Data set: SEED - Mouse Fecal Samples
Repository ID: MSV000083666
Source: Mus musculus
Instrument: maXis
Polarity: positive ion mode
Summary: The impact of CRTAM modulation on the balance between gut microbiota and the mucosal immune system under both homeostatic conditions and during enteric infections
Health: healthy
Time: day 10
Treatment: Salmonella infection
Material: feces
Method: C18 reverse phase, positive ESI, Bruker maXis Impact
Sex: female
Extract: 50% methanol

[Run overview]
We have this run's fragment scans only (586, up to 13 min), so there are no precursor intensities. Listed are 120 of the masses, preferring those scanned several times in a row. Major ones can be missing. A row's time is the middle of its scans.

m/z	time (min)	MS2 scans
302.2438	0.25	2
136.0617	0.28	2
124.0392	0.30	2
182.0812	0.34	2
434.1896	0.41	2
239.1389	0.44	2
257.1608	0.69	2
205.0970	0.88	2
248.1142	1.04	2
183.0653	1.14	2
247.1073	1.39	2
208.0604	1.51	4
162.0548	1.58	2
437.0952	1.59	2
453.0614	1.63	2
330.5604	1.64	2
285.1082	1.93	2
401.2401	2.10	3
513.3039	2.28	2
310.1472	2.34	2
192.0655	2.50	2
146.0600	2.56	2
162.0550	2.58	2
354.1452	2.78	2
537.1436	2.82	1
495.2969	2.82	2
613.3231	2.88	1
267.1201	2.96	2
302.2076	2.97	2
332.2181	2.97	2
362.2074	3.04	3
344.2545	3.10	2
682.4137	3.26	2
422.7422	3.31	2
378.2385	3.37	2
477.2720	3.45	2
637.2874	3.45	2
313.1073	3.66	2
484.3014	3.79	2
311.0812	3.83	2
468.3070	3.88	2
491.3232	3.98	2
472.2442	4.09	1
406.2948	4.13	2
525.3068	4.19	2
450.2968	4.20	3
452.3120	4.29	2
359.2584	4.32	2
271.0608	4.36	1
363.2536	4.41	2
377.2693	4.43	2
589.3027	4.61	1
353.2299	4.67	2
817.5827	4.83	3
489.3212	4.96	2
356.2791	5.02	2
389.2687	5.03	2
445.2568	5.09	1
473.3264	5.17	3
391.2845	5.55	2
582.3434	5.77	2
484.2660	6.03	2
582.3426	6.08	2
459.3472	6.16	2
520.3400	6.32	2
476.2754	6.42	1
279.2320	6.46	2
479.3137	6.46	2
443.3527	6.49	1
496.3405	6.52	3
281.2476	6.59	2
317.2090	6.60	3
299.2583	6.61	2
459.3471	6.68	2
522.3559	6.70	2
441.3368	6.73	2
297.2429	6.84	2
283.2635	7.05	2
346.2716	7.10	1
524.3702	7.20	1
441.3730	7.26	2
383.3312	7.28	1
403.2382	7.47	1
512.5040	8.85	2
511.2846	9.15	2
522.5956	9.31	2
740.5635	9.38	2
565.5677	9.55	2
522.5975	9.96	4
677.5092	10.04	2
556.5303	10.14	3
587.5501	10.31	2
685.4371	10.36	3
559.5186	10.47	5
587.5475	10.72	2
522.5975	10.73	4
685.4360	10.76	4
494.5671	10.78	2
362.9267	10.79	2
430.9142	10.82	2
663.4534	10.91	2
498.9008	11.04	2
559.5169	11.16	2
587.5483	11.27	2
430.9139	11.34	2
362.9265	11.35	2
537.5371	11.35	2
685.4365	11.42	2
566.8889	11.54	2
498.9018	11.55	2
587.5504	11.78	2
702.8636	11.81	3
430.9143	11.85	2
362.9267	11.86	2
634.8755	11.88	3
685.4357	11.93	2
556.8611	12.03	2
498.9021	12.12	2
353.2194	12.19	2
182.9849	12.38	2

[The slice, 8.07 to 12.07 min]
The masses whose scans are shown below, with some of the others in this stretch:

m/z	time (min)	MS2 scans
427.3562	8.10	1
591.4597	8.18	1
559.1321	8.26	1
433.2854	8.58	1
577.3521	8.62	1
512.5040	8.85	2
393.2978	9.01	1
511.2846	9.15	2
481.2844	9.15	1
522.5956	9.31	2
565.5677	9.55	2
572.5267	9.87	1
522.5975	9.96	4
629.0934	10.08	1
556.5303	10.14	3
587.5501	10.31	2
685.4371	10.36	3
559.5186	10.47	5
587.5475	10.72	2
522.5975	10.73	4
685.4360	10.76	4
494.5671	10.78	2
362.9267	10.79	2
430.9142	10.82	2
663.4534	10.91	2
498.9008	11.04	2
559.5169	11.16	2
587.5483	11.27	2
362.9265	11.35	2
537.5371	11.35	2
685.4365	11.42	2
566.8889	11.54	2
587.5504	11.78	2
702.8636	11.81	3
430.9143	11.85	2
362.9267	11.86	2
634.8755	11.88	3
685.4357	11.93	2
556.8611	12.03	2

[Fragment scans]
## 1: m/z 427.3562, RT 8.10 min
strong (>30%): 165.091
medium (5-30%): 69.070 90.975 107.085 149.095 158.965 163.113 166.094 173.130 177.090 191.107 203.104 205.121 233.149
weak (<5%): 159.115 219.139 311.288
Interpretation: Best ion formula, uncertain: C29H47O2+. A better scan would help confirm this. Confidence 0.66.
Peaks: 191.107 C12H15O2+ | 165.091 C10H13O2+ | 107.085 C8H11+ | 69.070 C5H9+

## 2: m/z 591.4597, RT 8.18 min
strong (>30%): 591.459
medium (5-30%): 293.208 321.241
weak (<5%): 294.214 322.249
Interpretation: Best ion formula, uncertain: C34H64NaO6+.
Peaks: 591.459 C34H64NaO6+ precursor | 293.208 C16H30NaO3+

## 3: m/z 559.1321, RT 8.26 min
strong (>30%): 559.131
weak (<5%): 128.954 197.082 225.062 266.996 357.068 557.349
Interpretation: Likely siloxane background ion. A better scan would help confirm this. Confidence 0.93.

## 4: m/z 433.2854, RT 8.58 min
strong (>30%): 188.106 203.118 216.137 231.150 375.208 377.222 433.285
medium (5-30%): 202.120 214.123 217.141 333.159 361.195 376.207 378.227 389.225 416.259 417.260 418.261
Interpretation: Ion formula C28H37N2O2+; adduct and structure open. Confidence 0.96. Class: Quinolines and derivatives. A better scan would help confirm this.
Peaks: 433.285 C28H37N2O2+ precursor | 418.261 C27H34N2O2+• | 416.259 C28H34NO2+ (NH3 lost) | 377.222 C24H29N2O2+ (C4H8 lost) | 375.208 C24H27N2O2+ (C4H10 lost) | 333.159 C21H21N2O2+ | 231.150 C14H19N2O+ | 214.123 C14H16NO+ | 203.118 C12H15N2O+

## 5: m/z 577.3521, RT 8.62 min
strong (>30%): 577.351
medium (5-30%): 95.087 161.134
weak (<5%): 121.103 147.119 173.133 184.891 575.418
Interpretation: Best ion formula, uncertain: C34H50NaO6+. This ion alone may not settle the call.

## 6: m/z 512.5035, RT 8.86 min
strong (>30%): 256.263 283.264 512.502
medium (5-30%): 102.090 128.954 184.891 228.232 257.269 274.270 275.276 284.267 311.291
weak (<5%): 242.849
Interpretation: Ion formula C32H66NO3+; adduct and structure open. A better scan would help confirm this. Confidence 0.92.
Peaks: 512.502 C32H66NO3+ precursor | 283.264 C18H35O2+ | 256.263 C16H34NO+ | 228.232 C14H30NO+

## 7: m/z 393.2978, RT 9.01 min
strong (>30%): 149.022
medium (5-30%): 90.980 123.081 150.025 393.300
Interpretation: Best ion formula, uncertain: C22H42NaO4+.

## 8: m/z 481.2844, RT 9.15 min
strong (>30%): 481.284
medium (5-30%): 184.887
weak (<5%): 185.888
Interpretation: Ion formula C28H43NaO3P+; adduct and structure open. This ion alone may not settle the call.

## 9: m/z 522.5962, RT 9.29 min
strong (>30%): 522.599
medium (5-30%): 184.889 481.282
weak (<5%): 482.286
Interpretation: Best ion formula, uncertain: C36H76N+. A better scan would help confirm this.

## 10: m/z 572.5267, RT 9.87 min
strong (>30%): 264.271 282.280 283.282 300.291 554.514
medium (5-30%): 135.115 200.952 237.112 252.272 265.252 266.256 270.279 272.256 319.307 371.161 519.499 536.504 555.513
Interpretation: Ion formula C34H70NO5+; adduct and structure open.

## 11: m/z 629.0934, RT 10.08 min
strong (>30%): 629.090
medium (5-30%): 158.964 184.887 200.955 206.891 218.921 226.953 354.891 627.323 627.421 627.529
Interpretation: Likely inorganic or metal-containing ion. Confidence 0.65.

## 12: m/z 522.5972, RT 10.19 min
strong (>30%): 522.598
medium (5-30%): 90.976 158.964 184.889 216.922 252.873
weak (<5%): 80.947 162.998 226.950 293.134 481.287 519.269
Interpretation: Likely inorganic or metal-containing ion. Confidence 0.80.

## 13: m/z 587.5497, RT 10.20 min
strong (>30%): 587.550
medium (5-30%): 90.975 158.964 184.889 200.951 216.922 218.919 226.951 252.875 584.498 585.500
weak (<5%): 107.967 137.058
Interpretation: Likely inorganic or metal-containing ion. Confidence 0.80.

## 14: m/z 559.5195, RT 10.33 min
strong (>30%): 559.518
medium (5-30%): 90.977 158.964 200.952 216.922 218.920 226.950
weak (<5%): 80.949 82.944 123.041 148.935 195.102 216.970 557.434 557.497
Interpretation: Likely inorganic or metal-containing ion. Confidence 0.80.

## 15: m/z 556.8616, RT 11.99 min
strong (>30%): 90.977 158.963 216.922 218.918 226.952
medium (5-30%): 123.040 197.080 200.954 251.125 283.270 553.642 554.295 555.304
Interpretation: Likely inorganic or metal-containing ion. Confidence 0.80.

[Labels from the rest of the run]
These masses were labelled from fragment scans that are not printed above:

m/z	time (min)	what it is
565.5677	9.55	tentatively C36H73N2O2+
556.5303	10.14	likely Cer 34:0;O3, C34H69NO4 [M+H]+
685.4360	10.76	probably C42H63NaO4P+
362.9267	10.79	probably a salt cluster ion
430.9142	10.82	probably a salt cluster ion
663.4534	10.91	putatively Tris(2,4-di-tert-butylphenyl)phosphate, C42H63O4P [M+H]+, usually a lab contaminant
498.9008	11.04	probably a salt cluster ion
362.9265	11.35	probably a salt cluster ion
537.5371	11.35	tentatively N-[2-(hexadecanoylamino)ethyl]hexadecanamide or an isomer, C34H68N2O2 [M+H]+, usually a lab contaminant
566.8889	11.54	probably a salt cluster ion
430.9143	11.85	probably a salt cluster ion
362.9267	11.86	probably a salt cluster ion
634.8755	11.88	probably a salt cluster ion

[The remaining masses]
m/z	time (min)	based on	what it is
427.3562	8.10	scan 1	tentatively C29H47O2+
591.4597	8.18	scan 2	tentatively C34H64NaO6+
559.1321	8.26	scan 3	probably a siloxane background ion
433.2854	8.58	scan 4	probably C28H37N2O2+
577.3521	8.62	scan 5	tentatively C34H50NaO6+
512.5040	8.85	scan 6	probably C32H66NO3+
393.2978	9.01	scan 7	tentatively C22H42NaO4+
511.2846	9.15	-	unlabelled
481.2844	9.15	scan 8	probably C28H43NaO3P+
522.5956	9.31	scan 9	tentatively C36H76N+
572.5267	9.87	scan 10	probably C34H70NO5+
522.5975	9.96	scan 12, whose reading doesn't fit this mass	unlabelled
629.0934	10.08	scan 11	probably an inorganic or metal-containing ion
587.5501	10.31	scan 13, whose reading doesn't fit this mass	unlabelled
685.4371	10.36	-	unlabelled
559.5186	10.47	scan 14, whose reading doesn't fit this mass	unlabelled
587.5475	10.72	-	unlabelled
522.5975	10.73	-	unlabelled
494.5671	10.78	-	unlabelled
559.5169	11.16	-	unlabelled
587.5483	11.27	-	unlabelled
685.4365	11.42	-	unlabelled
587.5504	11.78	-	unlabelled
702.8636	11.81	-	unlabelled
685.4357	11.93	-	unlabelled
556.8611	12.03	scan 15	probably an inorganic or metal-containing ion